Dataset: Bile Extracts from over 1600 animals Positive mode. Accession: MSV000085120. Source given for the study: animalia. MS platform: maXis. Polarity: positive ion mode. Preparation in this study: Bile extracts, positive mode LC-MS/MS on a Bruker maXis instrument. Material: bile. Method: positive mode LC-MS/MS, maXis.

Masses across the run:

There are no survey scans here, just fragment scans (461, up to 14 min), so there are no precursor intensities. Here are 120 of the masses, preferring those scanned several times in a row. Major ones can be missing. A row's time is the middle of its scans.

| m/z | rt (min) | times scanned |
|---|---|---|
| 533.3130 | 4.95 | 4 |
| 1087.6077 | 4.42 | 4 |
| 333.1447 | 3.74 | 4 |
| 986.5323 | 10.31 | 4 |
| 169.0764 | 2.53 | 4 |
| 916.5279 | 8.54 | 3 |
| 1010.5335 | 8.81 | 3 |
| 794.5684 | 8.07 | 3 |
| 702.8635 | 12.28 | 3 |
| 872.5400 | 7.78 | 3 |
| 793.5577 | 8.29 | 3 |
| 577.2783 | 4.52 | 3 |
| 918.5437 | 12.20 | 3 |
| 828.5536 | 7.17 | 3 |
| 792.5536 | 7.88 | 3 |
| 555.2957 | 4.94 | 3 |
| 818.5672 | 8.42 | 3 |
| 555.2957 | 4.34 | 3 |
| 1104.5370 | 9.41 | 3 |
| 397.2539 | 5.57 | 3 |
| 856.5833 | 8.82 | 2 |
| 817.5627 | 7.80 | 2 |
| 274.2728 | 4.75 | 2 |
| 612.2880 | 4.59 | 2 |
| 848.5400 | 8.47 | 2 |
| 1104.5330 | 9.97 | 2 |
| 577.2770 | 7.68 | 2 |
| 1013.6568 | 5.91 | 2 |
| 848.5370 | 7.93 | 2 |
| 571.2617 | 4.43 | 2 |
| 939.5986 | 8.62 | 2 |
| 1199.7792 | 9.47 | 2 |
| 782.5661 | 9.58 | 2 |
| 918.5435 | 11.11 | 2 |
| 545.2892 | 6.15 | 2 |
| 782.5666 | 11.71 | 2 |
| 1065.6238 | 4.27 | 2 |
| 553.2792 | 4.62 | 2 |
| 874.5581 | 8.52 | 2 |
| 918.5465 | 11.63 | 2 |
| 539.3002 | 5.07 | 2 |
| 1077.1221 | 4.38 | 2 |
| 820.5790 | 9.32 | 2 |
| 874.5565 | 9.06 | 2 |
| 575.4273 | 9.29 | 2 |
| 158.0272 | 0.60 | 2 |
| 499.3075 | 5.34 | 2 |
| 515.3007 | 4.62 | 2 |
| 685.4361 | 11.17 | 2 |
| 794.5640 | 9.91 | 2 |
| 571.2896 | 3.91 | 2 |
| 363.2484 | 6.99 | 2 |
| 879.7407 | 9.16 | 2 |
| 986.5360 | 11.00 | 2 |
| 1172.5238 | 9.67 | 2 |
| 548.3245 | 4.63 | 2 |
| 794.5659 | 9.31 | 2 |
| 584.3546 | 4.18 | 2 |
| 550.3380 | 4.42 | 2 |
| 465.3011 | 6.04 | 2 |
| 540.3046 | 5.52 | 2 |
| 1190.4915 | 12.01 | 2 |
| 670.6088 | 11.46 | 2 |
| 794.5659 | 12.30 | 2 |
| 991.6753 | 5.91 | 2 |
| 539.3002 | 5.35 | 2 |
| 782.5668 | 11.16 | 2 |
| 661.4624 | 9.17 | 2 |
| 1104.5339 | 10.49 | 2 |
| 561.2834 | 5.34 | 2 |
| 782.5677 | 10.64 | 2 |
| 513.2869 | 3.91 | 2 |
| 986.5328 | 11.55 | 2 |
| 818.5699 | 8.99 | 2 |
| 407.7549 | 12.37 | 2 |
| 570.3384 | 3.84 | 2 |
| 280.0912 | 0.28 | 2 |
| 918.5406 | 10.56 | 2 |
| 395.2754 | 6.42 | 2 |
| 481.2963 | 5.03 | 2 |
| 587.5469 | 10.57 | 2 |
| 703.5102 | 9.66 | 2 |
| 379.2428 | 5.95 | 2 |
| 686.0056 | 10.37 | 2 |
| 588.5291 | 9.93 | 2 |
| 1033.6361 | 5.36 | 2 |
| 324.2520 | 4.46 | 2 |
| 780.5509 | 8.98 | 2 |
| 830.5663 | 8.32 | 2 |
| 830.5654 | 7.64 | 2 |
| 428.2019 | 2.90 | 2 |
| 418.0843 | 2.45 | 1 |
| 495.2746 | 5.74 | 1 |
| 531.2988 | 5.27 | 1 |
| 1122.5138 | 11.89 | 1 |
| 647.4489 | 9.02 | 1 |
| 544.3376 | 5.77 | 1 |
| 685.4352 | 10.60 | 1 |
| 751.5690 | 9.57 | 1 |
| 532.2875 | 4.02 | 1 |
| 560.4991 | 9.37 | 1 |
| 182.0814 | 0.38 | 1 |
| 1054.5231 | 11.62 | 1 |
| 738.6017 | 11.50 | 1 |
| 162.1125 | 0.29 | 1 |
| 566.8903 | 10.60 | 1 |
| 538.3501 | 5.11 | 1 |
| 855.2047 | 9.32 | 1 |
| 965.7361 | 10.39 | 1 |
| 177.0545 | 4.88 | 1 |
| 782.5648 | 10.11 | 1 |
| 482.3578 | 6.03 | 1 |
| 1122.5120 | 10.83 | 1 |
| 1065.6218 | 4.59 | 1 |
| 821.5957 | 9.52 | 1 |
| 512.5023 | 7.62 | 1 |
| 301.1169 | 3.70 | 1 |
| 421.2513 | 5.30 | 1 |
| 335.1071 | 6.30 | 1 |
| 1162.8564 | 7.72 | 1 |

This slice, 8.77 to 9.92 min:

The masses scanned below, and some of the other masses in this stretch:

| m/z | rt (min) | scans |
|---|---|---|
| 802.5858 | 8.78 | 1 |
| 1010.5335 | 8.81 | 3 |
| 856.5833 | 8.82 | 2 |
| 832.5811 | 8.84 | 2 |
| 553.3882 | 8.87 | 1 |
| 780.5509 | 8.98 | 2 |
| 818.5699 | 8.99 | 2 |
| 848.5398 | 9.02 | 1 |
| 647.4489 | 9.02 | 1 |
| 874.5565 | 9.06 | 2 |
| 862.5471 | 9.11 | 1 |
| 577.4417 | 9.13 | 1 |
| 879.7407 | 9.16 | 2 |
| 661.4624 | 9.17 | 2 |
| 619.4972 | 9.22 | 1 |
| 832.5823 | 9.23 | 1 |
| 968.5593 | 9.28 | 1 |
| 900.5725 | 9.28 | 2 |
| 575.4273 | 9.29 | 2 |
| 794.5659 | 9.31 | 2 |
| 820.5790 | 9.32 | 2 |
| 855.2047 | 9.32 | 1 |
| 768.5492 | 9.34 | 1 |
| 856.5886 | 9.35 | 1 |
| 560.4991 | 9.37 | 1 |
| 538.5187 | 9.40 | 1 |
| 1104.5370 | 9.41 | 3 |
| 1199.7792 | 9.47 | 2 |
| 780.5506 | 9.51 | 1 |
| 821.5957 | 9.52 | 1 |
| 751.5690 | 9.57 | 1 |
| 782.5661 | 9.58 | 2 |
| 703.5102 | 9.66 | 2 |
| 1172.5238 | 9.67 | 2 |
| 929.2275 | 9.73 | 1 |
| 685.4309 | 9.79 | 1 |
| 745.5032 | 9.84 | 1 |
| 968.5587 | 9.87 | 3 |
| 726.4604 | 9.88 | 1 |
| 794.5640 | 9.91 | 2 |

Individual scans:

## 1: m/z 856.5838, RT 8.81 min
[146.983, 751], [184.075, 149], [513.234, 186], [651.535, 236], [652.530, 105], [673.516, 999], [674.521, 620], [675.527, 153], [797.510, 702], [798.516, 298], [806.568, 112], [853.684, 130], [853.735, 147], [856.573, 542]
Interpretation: A weak lead: PC 40:6, C48H84NO8P, [M+Na]+.
Annotated peaks: 184.075 C12H10NO+; 513.234 C27H39NaO6P+; 797.510 C45H75NaO8P+; 856.573 precursor

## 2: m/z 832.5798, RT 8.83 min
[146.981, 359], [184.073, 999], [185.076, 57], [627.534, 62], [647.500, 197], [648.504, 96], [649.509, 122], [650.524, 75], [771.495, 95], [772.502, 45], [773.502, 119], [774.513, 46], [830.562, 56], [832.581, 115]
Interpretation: Ion C48H83NO8P+, likely [M+H]+ of C48H82NO8P; structure open. This scan alone may not settle the call.
Annotated peaks: 184.073 C5H15NO4P+; 627.534 C41H71O4+; 832.581 precursor

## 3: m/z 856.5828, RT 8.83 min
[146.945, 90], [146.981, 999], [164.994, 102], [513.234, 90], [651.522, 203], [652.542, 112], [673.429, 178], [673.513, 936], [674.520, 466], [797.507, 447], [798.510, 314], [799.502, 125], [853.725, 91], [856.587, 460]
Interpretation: A weak lead: PC 40:6, C48H84NO8P, [M+Na]+.
Annotated peaks: 146.945 CHNaO5P+; 513.234 C27H39NaO6P+; 797.507 C45H75NaO8P+; 798.510 C44H74NNaO8P+; 856.587 precursor

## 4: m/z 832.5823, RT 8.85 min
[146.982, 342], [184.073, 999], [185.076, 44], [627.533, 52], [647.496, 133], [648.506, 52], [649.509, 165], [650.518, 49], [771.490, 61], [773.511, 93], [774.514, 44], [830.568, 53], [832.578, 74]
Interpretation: Ion formula probably C46H84NNaO8P+.
Annotated peaks: 773.511 C43H75NaO8P+; 832.578 precursor

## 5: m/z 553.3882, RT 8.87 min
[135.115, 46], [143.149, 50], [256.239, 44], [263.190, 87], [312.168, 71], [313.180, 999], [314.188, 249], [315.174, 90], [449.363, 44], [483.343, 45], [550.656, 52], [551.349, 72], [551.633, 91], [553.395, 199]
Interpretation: Ion formula probably C30H58NaO5S+.
Annotated peaks: 313.180 C15H30NaO3S+; 483.343 C26H52NaO4S+; 553.395 precursor
Chance of each structure for C30H58O5S [M+Na]+: Didodecyl 3,3'-sulphinylbispropionate, CCCCCCCCCCCCOC(=O)CC[S+]([O-])CCC(=O)OCCCCCCCCCCCC, p=48%; not listed, p=52%

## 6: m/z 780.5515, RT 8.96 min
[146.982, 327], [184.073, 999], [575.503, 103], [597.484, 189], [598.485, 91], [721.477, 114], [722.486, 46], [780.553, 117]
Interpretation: Ion formula probably C42H80NNaO8P+.
Annotated peaks: 721.477 C39H71NaO8P+; 780.553 precursor

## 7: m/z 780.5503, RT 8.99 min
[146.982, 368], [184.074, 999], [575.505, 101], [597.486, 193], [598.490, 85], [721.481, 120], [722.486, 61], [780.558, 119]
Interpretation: Ion formula probably C42H80NNaO8P+.
Annotated peaks: 721.481 C39H71NaO8P+; 780.558 precursor

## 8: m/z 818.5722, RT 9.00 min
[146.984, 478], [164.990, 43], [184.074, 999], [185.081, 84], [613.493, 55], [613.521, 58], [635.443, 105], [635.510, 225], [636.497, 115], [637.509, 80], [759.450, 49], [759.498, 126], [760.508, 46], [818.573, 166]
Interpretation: The ion is C45H82NNaO8P+. This scan alone may not settle the call.
Annotated peaks: 185.081 C9H13O4+; 759.498 C42H73NaO8P+

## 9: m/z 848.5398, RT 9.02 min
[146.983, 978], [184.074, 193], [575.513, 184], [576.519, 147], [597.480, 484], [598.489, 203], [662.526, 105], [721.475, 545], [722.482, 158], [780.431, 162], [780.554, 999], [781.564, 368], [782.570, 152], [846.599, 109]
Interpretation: Ion formula probably C45H80NNaO10P+. This ion alone may not settle the call.

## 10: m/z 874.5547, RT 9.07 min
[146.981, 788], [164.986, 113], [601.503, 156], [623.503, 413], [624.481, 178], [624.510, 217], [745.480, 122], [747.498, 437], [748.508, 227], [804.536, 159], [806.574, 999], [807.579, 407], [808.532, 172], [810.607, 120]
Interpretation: Ion formula probably C47H82NNaO10P+. This ion alone may not settle the call.

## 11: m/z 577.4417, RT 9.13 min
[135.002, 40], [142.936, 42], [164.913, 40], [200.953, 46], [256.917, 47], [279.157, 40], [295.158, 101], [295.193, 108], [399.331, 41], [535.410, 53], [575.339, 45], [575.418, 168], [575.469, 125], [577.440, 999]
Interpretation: Ion formula probably C35H61O6+. This scan alone may not settle the call.

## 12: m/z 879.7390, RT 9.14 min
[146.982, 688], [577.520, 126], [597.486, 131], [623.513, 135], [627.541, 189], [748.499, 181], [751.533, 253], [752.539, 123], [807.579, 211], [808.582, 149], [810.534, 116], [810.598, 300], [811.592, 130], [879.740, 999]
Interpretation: Ion formula probably C57H99O6+. Some main peaks are unassigned, so the spectrum may be mixed.

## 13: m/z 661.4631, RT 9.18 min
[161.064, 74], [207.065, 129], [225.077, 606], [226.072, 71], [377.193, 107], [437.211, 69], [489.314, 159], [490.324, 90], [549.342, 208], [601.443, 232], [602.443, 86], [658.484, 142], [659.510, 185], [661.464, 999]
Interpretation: Ion formula probably C37H66NaO8+.
Annotated peaks: 207.065 C11H11O4+; 225.077 C11H13O5+; 377.193 C19H30NaO6+; 437.211 C21H34NaO8+; 489.314 C27H46NaO6+; 549.342 C29H50NaO8+; 601.443 C35H62NaO6+; 661.464 precursor
Chance of each structure for C37H66O8 [M+Na]+: Bullatalicin, CCCCCCCCCCC(O)C1CCC(C(O)CCC(O)C2CCC(CCCCCCCC(O)CC3=CC(C)OC3=O)O2)O1, p=5%; CCCCCCCCCCCCCCC(O)C(O)CCC(O)C1CCC(CCCCCC(CC2=CC(C)OC2=O)OC(C)=O)O1, p=3%; CCCCCCCCCCCCC(O)C1CCC(C(O)CCCCC(O)CCCCCC(CC2=CC(C)OC2=O)OC(C)=O)O1, p=3%; not listed, p=89%

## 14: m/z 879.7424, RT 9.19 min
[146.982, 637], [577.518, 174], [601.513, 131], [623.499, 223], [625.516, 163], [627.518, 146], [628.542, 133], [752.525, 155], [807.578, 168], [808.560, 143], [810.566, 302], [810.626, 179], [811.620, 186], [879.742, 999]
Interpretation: Ion formula probably C55H100NaO6+. This ion alone may not settle the call. Some main peaks are unassigned, so the spectrum may be mixed.

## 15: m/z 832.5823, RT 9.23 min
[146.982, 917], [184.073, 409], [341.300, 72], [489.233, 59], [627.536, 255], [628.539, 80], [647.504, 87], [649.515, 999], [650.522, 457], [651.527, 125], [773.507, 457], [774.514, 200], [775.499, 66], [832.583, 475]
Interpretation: Ion formula probably C46H84NNaO8P+.
Annotated peaks: 773.507 C43H75NaO8P+; 832.583 precursor

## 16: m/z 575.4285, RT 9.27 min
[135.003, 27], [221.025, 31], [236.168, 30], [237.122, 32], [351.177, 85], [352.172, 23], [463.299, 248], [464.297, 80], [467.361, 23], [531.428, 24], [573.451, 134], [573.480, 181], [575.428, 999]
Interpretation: Ion formula probably C33H60NaO6+. This scan alone may not settle the call.

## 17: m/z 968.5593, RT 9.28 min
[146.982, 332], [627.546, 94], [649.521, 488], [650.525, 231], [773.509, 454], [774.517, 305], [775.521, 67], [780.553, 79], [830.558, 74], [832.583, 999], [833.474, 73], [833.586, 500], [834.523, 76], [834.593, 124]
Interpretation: Ion formula probably C49H88KNO13P+. This ion alone may not settle the call.

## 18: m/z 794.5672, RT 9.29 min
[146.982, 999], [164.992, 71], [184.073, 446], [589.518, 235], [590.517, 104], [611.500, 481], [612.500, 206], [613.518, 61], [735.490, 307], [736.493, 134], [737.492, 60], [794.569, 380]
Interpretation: Ion formula probably C45H81NO8P+. This scan alone may not settle the call.
Annotated peaks: 184.073 C5H15NO4P+; 589.518 C38H69O4+; 613.518 C40H69O4+; 735.490 C42H72O8P+; 794.569 precursor

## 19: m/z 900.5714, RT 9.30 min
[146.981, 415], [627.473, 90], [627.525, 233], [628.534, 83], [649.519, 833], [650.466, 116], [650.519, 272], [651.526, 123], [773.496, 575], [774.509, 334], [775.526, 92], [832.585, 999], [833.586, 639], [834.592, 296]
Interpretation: Ion formula probably C49H84NNaO10P+. This ion alone may not settle the call.

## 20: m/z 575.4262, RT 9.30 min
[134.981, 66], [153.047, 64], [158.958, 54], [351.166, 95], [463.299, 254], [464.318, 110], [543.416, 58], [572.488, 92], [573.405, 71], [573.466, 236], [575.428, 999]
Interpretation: Ion formula probably C33H60NaO6+. This scan alone may not settle the call.

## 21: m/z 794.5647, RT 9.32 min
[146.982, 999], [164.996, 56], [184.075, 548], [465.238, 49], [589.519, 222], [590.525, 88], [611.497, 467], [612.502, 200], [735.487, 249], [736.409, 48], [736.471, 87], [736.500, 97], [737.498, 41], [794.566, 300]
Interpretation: Ion formula probably C45H81NO8P+. This scan alone may not settle the call.
Annotated peaks: 164.996 C4H6O5P+; 465.238 C25H38O6P+; 589.519 C38H69O4+; 794.566 precursor

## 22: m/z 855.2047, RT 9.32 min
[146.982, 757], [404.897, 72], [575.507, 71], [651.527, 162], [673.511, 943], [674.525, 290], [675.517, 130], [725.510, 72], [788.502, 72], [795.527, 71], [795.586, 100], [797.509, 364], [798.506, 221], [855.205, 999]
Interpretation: Ion formula probably C42H40NaO18+. This scan alone may not settle the call. Some main peaks are unassigned, so the spectrum may be mixed.

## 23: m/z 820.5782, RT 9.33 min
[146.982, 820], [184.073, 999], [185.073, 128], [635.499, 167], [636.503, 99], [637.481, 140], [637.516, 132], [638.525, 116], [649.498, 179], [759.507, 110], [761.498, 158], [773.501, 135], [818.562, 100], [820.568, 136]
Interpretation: Ion formula probably C47H83NO8P+.
Annotated peaks: 184.073 C5H15NO4P+

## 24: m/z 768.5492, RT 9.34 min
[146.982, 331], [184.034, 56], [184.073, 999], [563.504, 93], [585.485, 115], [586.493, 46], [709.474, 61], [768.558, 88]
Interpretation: Ion formula probably C43H79NO8P+.
Annotated peaks: 184.073 C5H15NO4P+; 563.504 C36H67O4+; 585.485 C38H65O4+; 709.474 C40H70O8P+; 768.558 precursor

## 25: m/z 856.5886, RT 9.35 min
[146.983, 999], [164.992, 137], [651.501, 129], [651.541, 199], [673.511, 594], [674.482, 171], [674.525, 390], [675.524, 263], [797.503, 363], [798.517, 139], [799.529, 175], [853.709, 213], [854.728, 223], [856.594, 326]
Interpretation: Ion C48H84NNaO8P+, likely [M+Na]+ of C48H84NO8P; structure open. Class: Glycerophospholipids. This scan alone may not settle the call.
Annotated peaks: 164.992 C2H7NaO5P+; 674.482 C38H70NNaO5P+; 797.503 C45H75NaO8P+; 799.529 C45H77NaO8P+

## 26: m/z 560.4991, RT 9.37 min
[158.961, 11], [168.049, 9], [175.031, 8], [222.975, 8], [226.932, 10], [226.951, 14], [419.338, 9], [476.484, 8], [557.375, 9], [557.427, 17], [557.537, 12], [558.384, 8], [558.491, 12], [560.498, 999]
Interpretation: Ion formula probably C36H66NO3+. This scan alone may not settle the call.

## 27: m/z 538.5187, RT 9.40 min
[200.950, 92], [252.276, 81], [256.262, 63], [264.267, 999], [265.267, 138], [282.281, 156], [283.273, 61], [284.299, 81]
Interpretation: The fragments point to ceramide: Cer 18:1;O2/16:0, C34H67NO3, [M+H]+.
Annotated peaks: 256.262 C16H34NO+; 264.267 C18H34N+; 282.281 C18H36NO+

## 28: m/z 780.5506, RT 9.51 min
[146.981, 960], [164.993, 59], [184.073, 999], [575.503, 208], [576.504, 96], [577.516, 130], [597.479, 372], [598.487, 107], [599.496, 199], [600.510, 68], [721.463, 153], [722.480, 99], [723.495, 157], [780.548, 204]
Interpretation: Ion formula probably C42H80NNaO8P+. Class: Glycerophospholipids.
Annotated peaks: 723.495 C39H73NaO8P+; 780.548 precursor

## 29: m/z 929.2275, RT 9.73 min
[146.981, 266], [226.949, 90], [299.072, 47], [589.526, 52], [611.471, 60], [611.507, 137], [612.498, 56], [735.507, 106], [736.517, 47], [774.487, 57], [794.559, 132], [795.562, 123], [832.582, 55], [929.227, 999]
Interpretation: Reads as siloxane background ion. This scan alone may not settle the call.

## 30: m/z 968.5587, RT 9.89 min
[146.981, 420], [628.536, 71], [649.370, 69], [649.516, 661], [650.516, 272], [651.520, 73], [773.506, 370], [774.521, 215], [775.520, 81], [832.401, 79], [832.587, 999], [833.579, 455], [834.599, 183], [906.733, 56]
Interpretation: Ion formula probably C49H88KNO13P+. This ion alone may not settle the call.

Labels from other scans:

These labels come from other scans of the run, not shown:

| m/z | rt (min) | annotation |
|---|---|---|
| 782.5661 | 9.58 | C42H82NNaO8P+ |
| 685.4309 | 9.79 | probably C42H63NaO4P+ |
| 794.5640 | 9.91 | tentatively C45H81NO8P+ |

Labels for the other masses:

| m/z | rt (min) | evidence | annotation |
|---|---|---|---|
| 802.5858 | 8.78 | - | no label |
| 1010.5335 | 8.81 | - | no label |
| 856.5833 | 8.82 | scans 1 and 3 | tentatively PC 40:6, C48H84NO8P [M+Na]+ |
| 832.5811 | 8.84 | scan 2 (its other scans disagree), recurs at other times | probably C48H82NO8P [M+H]+ (perhaps background, or a peak's tail) |
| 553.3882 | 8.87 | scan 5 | tentatively C30H58NaO5S+ |
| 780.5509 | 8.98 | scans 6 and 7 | tentatively C42H80NNaO8P+ |
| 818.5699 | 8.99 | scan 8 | probably C45H82NNaO8P+ |
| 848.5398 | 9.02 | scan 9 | tentatively C45H80NNaO10P+ |
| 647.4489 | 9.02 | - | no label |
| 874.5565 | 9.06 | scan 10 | tentatively C47H82NNaO10P+ |
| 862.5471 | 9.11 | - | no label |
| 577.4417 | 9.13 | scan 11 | tentatively C35H61O6+ |
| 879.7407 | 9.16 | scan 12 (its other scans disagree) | tentatively C57H99O6+ (the spectrum may be mixed) |
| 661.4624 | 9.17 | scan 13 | tentatively C37H66NaO8+ |
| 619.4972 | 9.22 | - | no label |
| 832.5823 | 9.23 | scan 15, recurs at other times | tentatively C46H84NNaO8P+ (perhaps background, or a peak's tail) |
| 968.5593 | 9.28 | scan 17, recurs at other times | tentatively C49H88KNO13P+ (perhaps background, or a peak's tail) |
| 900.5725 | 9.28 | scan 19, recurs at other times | tentatively C49H84NNaO10P+ (perhaps background, or a peak's tail) |
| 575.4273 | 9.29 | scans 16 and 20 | tentatively C33H60NaO6+ |
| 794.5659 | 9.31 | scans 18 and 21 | tentatively C45H81NO8P+ |
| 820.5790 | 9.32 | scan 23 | tentatively C47H83NO8P+ |
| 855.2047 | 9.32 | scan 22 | tentatively C42H40NaO18+ (the spectrum may be mixed) |
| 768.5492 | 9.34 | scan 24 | tentatively C43H79NO8P+ |
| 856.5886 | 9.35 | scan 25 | probably C48H84NO8P [M+Na]+ |
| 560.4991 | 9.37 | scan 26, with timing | tentatively C36H66NO3+, though it may just be [M+Na]+ of the molecule that gives 538.5187 (Cer 18:1;O2/16:0) |
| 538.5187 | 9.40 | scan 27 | Cer 18:1;O2/16:0, C34H67NO3 [M+H]+ |
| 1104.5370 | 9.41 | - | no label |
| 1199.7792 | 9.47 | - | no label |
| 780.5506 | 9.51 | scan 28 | tentatively C42H80NNaO8P+ |
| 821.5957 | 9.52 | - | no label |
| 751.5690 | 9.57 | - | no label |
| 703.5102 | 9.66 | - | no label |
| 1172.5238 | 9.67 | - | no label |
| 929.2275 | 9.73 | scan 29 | probably a siloxane background ion |
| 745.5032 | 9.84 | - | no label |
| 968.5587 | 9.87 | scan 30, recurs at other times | tentatively C49H88KNO13P+ (perhaps background, or a peak's tail) |
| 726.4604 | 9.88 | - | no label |